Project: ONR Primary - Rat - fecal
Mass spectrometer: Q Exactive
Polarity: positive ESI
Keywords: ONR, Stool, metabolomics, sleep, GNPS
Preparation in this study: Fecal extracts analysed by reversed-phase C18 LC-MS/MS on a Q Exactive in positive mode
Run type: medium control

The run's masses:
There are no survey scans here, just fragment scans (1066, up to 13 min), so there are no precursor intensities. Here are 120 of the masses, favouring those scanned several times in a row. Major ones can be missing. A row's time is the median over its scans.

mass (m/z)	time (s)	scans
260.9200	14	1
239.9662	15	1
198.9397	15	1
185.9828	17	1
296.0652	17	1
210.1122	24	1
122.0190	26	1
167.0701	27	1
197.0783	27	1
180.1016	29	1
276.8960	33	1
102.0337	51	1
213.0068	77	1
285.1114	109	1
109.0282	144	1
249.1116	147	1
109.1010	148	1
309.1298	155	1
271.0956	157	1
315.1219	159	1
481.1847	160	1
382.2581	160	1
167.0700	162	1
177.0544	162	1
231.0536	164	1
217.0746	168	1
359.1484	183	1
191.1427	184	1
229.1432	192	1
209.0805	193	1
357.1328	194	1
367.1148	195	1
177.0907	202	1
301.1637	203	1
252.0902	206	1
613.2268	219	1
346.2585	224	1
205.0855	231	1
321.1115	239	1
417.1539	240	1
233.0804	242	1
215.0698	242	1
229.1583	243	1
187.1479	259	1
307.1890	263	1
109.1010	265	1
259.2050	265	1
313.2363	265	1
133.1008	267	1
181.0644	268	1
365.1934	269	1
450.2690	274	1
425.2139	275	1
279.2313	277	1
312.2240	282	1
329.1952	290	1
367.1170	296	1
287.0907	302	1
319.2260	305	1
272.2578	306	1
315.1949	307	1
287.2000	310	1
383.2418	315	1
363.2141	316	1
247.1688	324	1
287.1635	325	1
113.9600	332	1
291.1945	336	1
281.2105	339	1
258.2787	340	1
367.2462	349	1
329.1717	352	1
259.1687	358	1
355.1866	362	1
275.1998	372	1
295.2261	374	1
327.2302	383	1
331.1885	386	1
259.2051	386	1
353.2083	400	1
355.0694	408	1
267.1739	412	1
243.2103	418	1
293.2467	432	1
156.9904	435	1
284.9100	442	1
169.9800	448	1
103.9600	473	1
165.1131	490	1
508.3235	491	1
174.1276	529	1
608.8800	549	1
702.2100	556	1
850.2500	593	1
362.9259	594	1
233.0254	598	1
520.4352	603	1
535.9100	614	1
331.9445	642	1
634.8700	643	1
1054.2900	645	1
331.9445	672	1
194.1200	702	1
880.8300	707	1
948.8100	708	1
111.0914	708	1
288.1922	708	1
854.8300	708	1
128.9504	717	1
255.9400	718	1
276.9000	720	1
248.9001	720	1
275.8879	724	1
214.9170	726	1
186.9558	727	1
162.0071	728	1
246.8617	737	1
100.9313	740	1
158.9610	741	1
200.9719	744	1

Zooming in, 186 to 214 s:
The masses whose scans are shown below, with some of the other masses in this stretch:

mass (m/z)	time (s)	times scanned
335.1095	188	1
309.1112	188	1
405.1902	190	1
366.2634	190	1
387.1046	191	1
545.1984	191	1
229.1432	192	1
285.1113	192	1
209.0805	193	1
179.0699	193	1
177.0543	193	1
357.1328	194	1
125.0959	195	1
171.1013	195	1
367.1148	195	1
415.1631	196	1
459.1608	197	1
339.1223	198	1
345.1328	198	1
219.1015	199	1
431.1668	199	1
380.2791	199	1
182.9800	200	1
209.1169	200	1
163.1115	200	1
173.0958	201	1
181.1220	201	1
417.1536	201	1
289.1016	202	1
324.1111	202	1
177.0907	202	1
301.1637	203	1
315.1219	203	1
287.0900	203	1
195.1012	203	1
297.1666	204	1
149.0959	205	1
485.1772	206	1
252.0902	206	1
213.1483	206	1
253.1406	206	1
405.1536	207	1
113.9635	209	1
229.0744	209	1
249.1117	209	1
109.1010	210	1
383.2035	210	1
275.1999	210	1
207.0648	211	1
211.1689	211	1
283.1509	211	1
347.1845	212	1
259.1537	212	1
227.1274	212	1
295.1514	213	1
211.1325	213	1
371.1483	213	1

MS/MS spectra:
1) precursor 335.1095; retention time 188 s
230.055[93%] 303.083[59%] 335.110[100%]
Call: Tentative composition C15H20NaO7+. Confidence 0.68.
Assigned peaks:
- 335.110 = C15H20NaO7+ (precursor)
- 303.083 = C14H16NaO6+ (loss of CH4O)
- 230.055 = C11H11NaO4+•

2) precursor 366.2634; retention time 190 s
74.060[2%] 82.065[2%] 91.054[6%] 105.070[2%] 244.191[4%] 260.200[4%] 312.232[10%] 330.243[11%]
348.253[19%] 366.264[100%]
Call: Ion C21H36NO4+, likely [M+H]+ of C21H35NO4; structure open. Confidence 0.91.
Assigned peaks:
- 366.264 = C21H36NO4+ (precursor)
- 348.253 = C21H34NO3+ (loss of H2O)
- 330.243 = C21H32NO2+ (loss of 2 H2O)
- 312.232 = C21H30NO+ (loss of 3 H2O)
- 260.200 = C17H26NO+
- 244.191 = C13H26NO3+
- 105.070 = C8H9+
- 91.054 = C7H7+
- 82.065 = C5H8N+
- 74.060 = C3H8NO+

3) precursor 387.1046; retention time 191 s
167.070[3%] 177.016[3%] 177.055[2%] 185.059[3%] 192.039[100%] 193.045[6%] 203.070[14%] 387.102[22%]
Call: Ion C18H20NaO8+, likely [M+Na]+ of C18H20O8; structure open. Confidence 0.96.
Assigned peaks:
- 387.102 = C18H20NaO8+ (precursor)
- 203.070 = C12H11O3+
- 192.039 = C8H9NaO4+•

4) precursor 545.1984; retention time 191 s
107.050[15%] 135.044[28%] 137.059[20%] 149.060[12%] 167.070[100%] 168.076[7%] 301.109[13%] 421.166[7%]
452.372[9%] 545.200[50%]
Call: Ion C28H33O11+, likely [M+H]+ of C28H32O11; structure open. Confidence 0.74.
Assigned peaks:
- 545.200 = C28H33O11+ (precursor)
- 167.070 = C9H11O3+
- 149.060 = C9H9O2+
- 137.059 = C8H9O2+
- 135.044 = C8H7O2+
- 107.050 = C7H7O+

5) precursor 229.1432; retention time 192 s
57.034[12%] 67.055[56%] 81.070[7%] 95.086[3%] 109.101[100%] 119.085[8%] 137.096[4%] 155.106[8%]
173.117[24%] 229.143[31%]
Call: Ion C12H21O4+, likely [M+H]+ of C12H20O4; structure open. Confidence 0.98.
Assigned peaks:
- 229.143 = C12H21O4+ (precursor)
- 173.117 = C9H17O3+ (loss of C3H4O)
- 155.106 = C9H15O2+ (loss of C3H6O2)
- 119.085 = C9H11+
- 109.101 = C8H13+
- 81.070 = C6H9+
- 67.055 = C5H7+
- 57.034 = C3H5O+

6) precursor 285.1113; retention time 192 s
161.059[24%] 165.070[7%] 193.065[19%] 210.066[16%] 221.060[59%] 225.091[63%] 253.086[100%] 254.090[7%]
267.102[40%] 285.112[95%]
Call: Ion formula C17H17O4+; adduct and structure open. Confidence 1.00.
Assigned peaks:
- 285.112 = C17H17O4+ (precursor)
- 267.102 = C17H15O3+ (loss of H2O)
- 253.086 = C16H13O3+ (loss of CH4O)
- 225.091 = C15H13O2+ (loss of C2H4O2)
- 221.060 = C15H9O2+
- 193.065 = C14H9O+ (loss of C3H8O3)
- 165.070 = C13H9+
- 161.059 = C10H9O2+

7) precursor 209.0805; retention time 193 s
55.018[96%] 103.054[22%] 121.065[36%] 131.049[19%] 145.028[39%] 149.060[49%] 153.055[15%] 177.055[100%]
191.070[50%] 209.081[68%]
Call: [M+H]+ of Sinapaldehyde (C11H12O4); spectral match. O(C)c1cc(C=CC=O)cc(OC)c1O.
Assigned peaks:
- 209.081 = C11H13O4+ (precursor)
- 191.070 = C11H11O3+ (loss of H2O)
- 177.055 = C10H9O3+ feruloyl acylium
- 153.055 = C8H9O3+ (*c1cc(OC)c(O)c(OC)c1)
- 149.060 = C9H9O2+ (loss of C2H4O2)
- 145.028 = C9H5O2+
- 131.049 = C9H7O+ (loss of C2H6O3)
- 121.065 = C8H9O+ (loss of C3H4O3)
- 103.054 = C8H7+
- 55.018 = C3H3O+

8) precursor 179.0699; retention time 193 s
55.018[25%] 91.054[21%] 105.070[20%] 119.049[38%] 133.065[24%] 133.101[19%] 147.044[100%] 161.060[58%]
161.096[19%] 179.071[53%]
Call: Putatively Coniferyl aldehyde (C10H10O3, [M+H]+): COc1cc(C=CC=O)ccc1O. Class: Benzenoids / Phenols.
Assigned peaks:
- 179.071 = C10H11O3+ (precursor)
- 161.060 = C10H9O2+ (loss of H2O)
- 147.044 = C9H7O2+ coumaroyl acylium
- 133.065 = C9H9O+ (loss of CH2O2)
- 119.049 = C8H7O+ (loss of C2H4O2)
- 105.070 = C8H9+ (loss of C2H2O3)
- 91.054 = C7H7+ benzyl/tropylium
- 55.018 = C3H3O+

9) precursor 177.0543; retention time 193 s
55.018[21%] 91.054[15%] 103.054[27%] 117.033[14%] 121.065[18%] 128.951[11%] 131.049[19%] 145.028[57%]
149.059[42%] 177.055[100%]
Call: Ion formula C10H9O3+; adduct and structure open. May be an in-source fragment. Confidence 1.00.
Assigned peaks:
- 177.055 = C10H9O3+ (precursor)
- 149.059 = C9H9O2+ (loss of CO)
- 145.028 = C9H5O2+ (loss of CH4O)
- 131.049 = C9H7O+ (loss of CH2O2)
- 121.065 = C8H9O+ (loss of C2O2)
- 117.033 = C8H5O+ (loss of C2H4O2)
- 103.054 = C8H7+ (loss of C2H2O3)
- 91.054 = C7H7+ (loss of C3H2O3)
- 55.018 = C3H3O+

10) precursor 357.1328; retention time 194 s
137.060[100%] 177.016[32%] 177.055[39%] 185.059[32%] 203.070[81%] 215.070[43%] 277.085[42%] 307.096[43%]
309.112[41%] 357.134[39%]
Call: Ion formula C20H21O6+; adduct and structure open. Confidence 1.00.
Assigned peaks:
- 357.134 = C20H21O6+ (precursor)
- 309.112 = C19H17O4+ (loss of CH4O2)
- 307.096 = C19H15O4+
- 277.085 = C18H13O3+
- 215.070 = C13H11O3+
- 203.070 = C12H11O3+
- 185.059 = C12H9O2+
- 177.055 = C10H9O3+
- 137.060 = C8H9O2+
Structure candidates, most likely first:
- Balanophonin, COc1cc(C2Oc3c(OC)cc(C=CC=O)cc3C2CO)ccc1O as [M+H]+, p=17%
- Erythro-Guaiacylglycerol-beta-coniferyl aldehyde ether, COc1cc(C(O)C(CO)Oc2ccc(C=CC=O)cc2OC)ccc1O as [M+H-H2O]+, p=4%
- Pluviatilol, COc1cc(C2OCC3C(c4ccc5c(c4)OCO5)OCC23)ccc1O as [M+H]+, p=3%
- none of these, p=76%

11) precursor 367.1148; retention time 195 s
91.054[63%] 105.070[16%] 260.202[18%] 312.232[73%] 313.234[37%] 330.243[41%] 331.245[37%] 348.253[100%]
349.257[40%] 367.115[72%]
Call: Tentative composition C19H20NaO6+. This ion alone may not settle the call.

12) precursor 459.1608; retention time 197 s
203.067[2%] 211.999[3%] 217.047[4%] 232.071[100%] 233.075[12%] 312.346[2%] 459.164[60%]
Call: Ion C22H28NaO9+, likely [M+Na]+ of C22H28O9; structure open. Confidence 0.97.
Assigned peaks:
- 459.164 = C22H28NaO9+ (precursor)
- 232.071 = C11H13NaO4+•
Structure candidates for C22H28O9 [M+Na]+, most likely first:
- COc1cc(C(O)C(CO)Oc2c(OC)cc(C=CCO)cc2OC)cc(OC)c1O, p=49%
- none of these, p=51%

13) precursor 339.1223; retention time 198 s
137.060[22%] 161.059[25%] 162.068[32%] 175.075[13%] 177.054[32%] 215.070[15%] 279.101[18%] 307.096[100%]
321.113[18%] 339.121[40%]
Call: Ion formula C20H19O5+; adduct and structure open. Confidence 1.00.
Assigned peaks:
- 339.121 = C20H19O5+ (precursor)
- 321.113 = C20H17O4+ (loss of H2O)
- 307.096 = C19H15O4+ (loss of CH4O)
- 279.101 = C18H15O3+ (loss of C2H4O2)
- 215.070 = C13H11O3+
- 177.054 = C10H9O3+
- 175.075 = C11H11O2+
- 162.068 = C10H10O2+•
- 161.059 = C10H9O2+
- 137.060 = C8H9O2+

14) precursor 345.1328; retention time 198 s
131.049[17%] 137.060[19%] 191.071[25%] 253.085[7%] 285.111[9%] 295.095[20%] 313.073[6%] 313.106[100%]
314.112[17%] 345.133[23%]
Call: Ion formula C19H21O6+; adduct and structure open. Confidence 0.99.
Assigned peaks:
- 345.133 = C19H21O6+ (precursor)
- 313.106 = C18H17O5+ (loss of CH4O)
- 285.111 = C17H17O4+ (loss of C2H4O2)
- 253.085 = C16H13O3+ (loss of C3H8O3)
- 191.071 = C11H11O3+
- 137.060 = C8H9O2+
- 131.049 = C9H7O+

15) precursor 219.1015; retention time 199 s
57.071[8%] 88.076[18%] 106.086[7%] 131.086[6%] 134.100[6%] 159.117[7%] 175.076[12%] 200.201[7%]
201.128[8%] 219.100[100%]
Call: Ion formula C13H15O3+; adduct and structure open. A better scan would help confirm this.

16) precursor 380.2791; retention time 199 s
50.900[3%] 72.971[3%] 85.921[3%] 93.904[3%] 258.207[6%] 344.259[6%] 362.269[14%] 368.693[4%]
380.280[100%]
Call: Ion formula C22H38NO4+; adduct and structure open. Confidence 0.99.
Assigned peaks:
- 380.280 = C22H38NO4+ (precursor)
- 362.269 = C22H36NO3+ (loss of H2O)
- 344.259 = C22H34NO2+ (loss of 2 H2O)
- 258.207 = C14H28NO3+

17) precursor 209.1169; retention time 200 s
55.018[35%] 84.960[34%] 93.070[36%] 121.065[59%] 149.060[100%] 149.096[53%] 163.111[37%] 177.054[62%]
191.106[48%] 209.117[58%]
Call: Ion formula C12H17O3+; adduct and structure open. Confidence 0.99.
Assigned peaks:
- 209.117 = C12H17O3+ (precursor)
- 191.106 = C12H15O2+ (loss of H2O)
- 163.111 = C11H15O+ (loss of CH2O2)
- 149.096 = C10H13O+ (loss of C2H4O2)
- 149.060 = C9H9O2+ (loss of C3H8O)
- 121.065 = C8H9O+ (loss of C4H8O2)
- 93.070 = C7H9+
- 55.018 = C3H3O+

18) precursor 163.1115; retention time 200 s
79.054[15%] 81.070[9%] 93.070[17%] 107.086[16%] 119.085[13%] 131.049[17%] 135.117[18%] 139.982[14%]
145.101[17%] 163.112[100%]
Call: Ion formula C11H15O+; adduct and structure open. Confidence 1.00.
Assigned peaks:
- 163.112 = C11H15O+ (precursor)
- 145.101 = C11H13+ (loss of H2O)
- 135.117 = C10H15+ (loss of CO)
- 119.085 = C9H11+ (loss of C2H4O)
- 107.086 = C8H11+ (loss of C3H4O)
- 93.070 = C7H9+ (loss of C4H6O)
- 81.070 = C6H9+ (loss of C5H6O)
- 79.054 = C6H7+ (loss of C5H8O)

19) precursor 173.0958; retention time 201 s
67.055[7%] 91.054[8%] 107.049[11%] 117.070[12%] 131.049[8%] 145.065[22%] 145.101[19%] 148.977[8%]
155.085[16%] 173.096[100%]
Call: Ion formula C12H13O+; adduct and structure open. Confidence 1.00.
Assigned peaks:
- 173.096 = C12H13O+ (precursor)
- 155.085 = C12H11+ (loss of H2O)
- 145.101 = C11H13+ (loss of CO)
- 145.065 = C10H9O+ (loss of C2H4)
- 131.049 = C9H7O+ (loss of C3H6)
- 117.070 = C9H9+ (loss of C3H4O)
- 107.049 = C7H7O+ (loss of C5H6)
- 91.054 = C7H7+ (loss of C5H6O)
- 67.055 = C5H7+

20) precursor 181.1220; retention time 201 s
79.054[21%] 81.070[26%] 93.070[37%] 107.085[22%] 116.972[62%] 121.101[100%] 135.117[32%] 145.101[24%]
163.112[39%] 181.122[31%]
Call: Ion formula C11H17O2+; adduct and structure open. Confidence 1.00.
Assigned peaks:
- 181.122 = C11H17O2+ (precursor)
- 163.112 = C11H15O+ (loss of H2O)
- 145.101 = C11H13+ (loss of 2 H2O)
- 135.117 = C10H15+ (loss of CH2O2)
- 121.101 = C9H13+ (loss of C2H4O2)
- 107.085 = C8H11+ (loss of C3H6O2)
- 93.070 = C7H9+ (loss of C4H8O2)
- 81.070 = C6H9+
- 79.054 = C6H7+

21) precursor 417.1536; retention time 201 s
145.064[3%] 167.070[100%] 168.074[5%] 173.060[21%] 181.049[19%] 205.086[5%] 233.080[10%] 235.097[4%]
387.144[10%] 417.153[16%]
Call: Ion formula C22H25O8+; adduct and structure open. Confidence 0.99. Likely class: Furanoid lignans.
Assigned peaks:
- 417.153 = C22H25O8+ (precursor)
- 387.144 = C21H23O7+ (loss of CH2O)
- 233.080 = C13H13O4+
- 205.086 = C12H13O3+
- 181.049 = C9H9O4+
- 173.060 = C11H9O2+
- 167.070 = C9H11O3+
Structure candidates for C22H26O9 [M+H-H2O]+, most likely first:
- Ciwujiatone, COc1cc(C(=O)C2COC(c3cc(OC)c(O)c(OC)c3)C2CO)cc(OC)c1O, p=34%
- none of these, p=66%

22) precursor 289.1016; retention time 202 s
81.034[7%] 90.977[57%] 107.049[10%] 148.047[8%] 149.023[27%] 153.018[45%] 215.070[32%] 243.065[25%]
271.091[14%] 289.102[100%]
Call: Losses from the precursor: H2O to 271.091. Low-mass fragments fit 107.049 C7H7O+, 81.034 C5H5O+. No confident formula. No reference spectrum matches.

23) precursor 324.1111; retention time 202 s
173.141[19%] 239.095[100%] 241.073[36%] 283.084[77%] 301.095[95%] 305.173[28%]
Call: Likely metal adduct ion. Confidence 0.50.

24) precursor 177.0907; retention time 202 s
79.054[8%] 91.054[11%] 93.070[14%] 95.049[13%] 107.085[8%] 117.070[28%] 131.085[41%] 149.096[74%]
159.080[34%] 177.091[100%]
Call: Ion formula C11H13O2+; adduct and structure open. Confidence 1.00.
Assigned peaks:
- 177.091 = C11H13O2+ (precursor)
- 159.080 = C11H11O+ (loss of H2O)
- 149.096 = C10H13O+ (loss of CO)
- 131.085 = C10H11+ (loss of CH2O2)
- 117.070 = C9H9+ (loss of C2H4O2)
- 107.085 = C8H11+ (loss of C3H2O2)
- 95.049 = C6H7O+ (loss of C5H6O)
- 93.070 = C7H9+ (loss of C4H4O2)
- 91.054 = C7H7+ (loss of C4H6O2)
- 79.054 = C6H7+ (loss of C5H6O2)

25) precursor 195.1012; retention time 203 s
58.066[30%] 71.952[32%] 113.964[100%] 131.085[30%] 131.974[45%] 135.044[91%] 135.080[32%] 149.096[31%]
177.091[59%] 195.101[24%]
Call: Ion formula C11H15O3+; adduct and structure open. Confidence 0.99.
Assigned peaks:
- 195.101 = C11H15O3+ (precursor)
- 177.091 = C11H13O2+ (loss of H2O)
- 149.096 = C10H13O+ (loss of CH2O2)
- 135.080 = C9H11O+ (loss of C2H4O2)
- 135.044 = C8H7O2+ (loss of C3H8O)
- 131.085 = C10H11+ (loss of CH2O2 + H2O)

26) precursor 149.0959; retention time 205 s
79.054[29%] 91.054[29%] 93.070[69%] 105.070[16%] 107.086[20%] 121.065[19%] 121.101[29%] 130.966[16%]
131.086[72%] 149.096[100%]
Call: Ion formula C10H13O+; adduct and structure open. Confidence 1.00.
Assigned peaks:
- 149.096 = C10H13O+ (precursor)
- 131.086 = C10H11+ (loss of H2O)
- 121.101 = C9H13+ (loss of CO)
- 121.065 = C8H9O+ (loss of C2H4)
- 107.086 = C8H11+ (loss of C2H2O)
- 105.070 = C8H9+ (loss of C2H4O)
- 93.070 = C7H9+ (loss of C3H4O)
- 91.054 = C7H7+ (loss of C3H6O)
- 79.054 = C6H7+ (loss of C4H6O)

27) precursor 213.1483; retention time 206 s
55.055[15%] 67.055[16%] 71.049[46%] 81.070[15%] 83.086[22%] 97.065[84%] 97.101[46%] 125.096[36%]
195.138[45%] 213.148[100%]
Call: Ion formula C12H21O3+; adduct and structure open. Confidence 1.00.
Assigned peaks:
- 213.148 = C12H21O3+ (precursor)
- 195.138 = C12H19O2+ (loss of H2O)
- 125.096 = C8H13O+ (loss of C4H8O2)
- 97.101 = C7H13+
- 97.065 = C6H9O+
- 83.086 = C6H11+
- 81.070 = C6H9+
- 71.049 = C4H7O+
- 67.055 = C5H7+
- 55.055 = C4H7+

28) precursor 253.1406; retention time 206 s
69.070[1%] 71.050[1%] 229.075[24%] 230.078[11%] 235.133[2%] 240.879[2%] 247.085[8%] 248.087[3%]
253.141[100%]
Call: Low-mass fragments fit 71.050 C4H7O+, 69.070 C5H9+. No confident formula. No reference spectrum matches.

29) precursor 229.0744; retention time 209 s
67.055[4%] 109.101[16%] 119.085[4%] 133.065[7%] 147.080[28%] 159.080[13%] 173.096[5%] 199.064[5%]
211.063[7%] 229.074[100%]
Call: Losses from the precursor: H2O to 211.063, CH2O to 199.064. Low-mass fragments fit 119.085 C9H11+, 109.101 C8H13+, 67.055 C5H7+. No confident formula. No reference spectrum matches.

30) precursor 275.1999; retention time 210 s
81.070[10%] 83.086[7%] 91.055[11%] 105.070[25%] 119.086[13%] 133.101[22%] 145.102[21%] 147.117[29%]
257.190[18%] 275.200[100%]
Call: Ion formula C18H27O2+; adduct and structure open. Confidence 1.00.
Assigned peaks:
- 275.200 = C18H27O2+ (precursor)
- 257.190 = C18H25O+ (loss of H2O)
- 147.117 = C11H15+
- 145.102 = C11H13+
- 133.101 = C10H13+
- 119.086 = C9H11+
- 105.070 = C8H9+
- 91.055 = C7H7+
- 83.086 = C6H11+
- 81.070 = C6H9+

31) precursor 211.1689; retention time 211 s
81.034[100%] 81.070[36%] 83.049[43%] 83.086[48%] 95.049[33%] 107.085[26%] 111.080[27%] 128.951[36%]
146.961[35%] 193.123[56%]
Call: Ion C13H23O2+, likely [M+H]+ of C13H22O2; structure open. Confidence 0.76.
Assigned peaks:
- 111.080 = C7H11O+
- 107.085 = C8H11+
- 95.049 = C6H7O+
- 83.086 = C6H11+
- 83.049 = C5H7O+
- 81.070 = C6H9+
- 81.034 = C5H5O+

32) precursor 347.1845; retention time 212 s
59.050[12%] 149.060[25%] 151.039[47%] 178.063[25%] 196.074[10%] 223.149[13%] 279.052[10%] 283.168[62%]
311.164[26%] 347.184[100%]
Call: Ion formula C20H27O5+; adduct and structure open. Confidence 1.00.
Assigned peaks:
- 347.184 = C20H27O5+ (precursor)
- 311.164 = C20H23O3+ (loss of 2 H2O)
- 283.168 = C19H23O2+ (loss of CH2O2 + H2O)
- 223.149 = C17H19+
- 196.074 = C10H12O4+•
- 178.063 = C10H10O3+•
- 151.039 = C8H7O3+
- 149.060 = C9H9O2+
- 59.050 = C3H7O+

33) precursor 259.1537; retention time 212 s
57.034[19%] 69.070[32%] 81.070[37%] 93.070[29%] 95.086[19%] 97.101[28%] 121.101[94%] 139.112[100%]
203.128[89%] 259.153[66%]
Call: Tentative composition C13H23O5+. Confidence 0.88.
Assigned peaks:
- 259.153 = C13H23O5+ (precursor)
- 203.128 = C10H19O4+ (loss of C3H4O)
- 139.112 = C9H15O+
- 121.101 = C9H13+
- 97.101 = C7H13+
- 95.086 = C7H11+
- 93.070 = C7H9+
- 81.070 = C6H9+
- 69.070 = C5H9+
- 57.034 = C3H5O+
Structure candidates for C13H22O5 [M+H]+, most likely first:
- 10-(oxiran-2-ylmethoxy)-10-oxodecanoic acid, O=C(O)CCCCCCCCC(=O)OCC1CO1, p=25%
- none of these, p=75%

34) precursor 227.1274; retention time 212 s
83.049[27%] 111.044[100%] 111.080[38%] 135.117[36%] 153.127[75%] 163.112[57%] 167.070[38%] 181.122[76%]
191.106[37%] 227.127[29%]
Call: Ion C12H19O4+, likely [M+H]+ of C12H18O4; structure open. Confidence 0.83.
Assigned peaks:
- 227.127 = C12H19O4+ (precursor)
- 191.106 = C12H15O2+ (loss of 2 H2O)
- 181.122 = C11H17O2+ (loss of CH2O2)
- 167.070 = C9H11O3+ (loss of C3H8O)
- 163.112 = C11H15O+ (loss of CH2O2 + H2O)
- 153.127 = C10H17O+ (loss of C2H2O3)
- 135.117 = C10H15+ (loss of C2H4O4)
- 111.080 = C7H11O+
- 111.044 = C6H7O2+
- 83.049 = C5H7O+

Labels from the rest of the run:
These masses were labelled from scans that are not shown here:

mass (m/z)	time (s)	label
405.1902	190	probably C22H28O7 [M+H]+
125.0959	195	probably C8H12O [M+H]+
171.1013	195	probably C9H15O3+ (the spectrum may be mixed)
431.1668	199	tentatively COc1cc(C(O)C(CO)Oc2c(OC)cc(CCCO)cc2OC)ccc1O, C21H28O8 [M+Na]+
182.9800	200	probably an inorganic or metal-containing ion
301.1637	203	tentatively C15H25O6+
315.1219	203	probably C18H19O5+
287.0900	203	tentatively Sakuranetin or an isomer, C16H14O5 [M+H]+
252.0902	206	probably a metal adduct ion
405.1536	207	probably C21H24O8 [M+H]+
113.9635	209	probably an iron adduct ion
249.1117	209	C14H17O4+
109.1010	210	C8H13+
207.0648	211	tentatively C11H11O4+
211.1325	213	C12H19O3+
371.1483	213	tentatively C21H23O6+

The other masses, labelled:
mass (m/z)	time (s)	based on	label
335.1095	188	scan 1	tentatively C15H20NaO7+
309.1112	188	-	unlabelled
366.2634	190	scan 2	probably C21H35NO4 [M+H]+
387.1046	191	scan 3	probably C18H20O8 [M+Na]+
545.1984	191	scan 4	probably C28H32O11 [M+H]+
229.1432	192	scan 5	probably C12H20O4 [M+H]+
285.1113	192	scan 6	C17H17O4+
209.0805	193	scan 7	putatively Sinapaldehyde, C11H12O4 [M+H]+
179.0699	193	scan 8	putatively Coniferyl aldehyde, C10H10O3 [M+H]+
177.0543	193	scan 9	C10H9O3+
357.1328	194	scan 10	C20H21O6+
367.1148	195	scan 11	tentatively C19H20NaO6+
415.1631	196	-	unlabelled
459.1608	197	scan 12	probably C22H28O9 [M+Na]+
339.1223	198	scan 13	C20H19O5+
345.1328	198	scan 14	C19H21O6+
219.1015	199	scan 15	probably C13H15O3+
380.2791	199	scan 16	C22H38NO4+
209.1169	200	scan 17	C12H17O3+
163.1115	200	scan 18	C11H15O+
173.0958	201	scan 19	C12H13O+
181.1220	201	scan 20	C11H17O2+
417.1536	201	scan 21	C22H25O8+
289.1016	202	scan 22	unlabelled
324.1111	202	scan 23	probably a metal adduct ion
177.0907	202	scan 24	C11H13O2+
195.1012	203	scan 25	C11H15O3+
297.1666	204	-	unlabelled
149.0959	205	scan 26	C10H13O+
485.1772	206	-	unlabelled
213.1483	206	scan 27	C12H21O3+
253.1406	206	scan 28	unlabelled
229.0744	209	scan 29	unlabelled
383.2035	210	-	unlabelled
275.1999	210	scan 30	C18H27O2+
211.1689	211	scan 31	probably C13H22O2 [M+H]+
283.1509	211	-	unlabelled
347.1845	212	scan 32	C20H27O5+
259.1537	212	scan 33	tentatively C13H23O5+
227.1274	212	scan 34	probably C12H18O4 [M+H]+
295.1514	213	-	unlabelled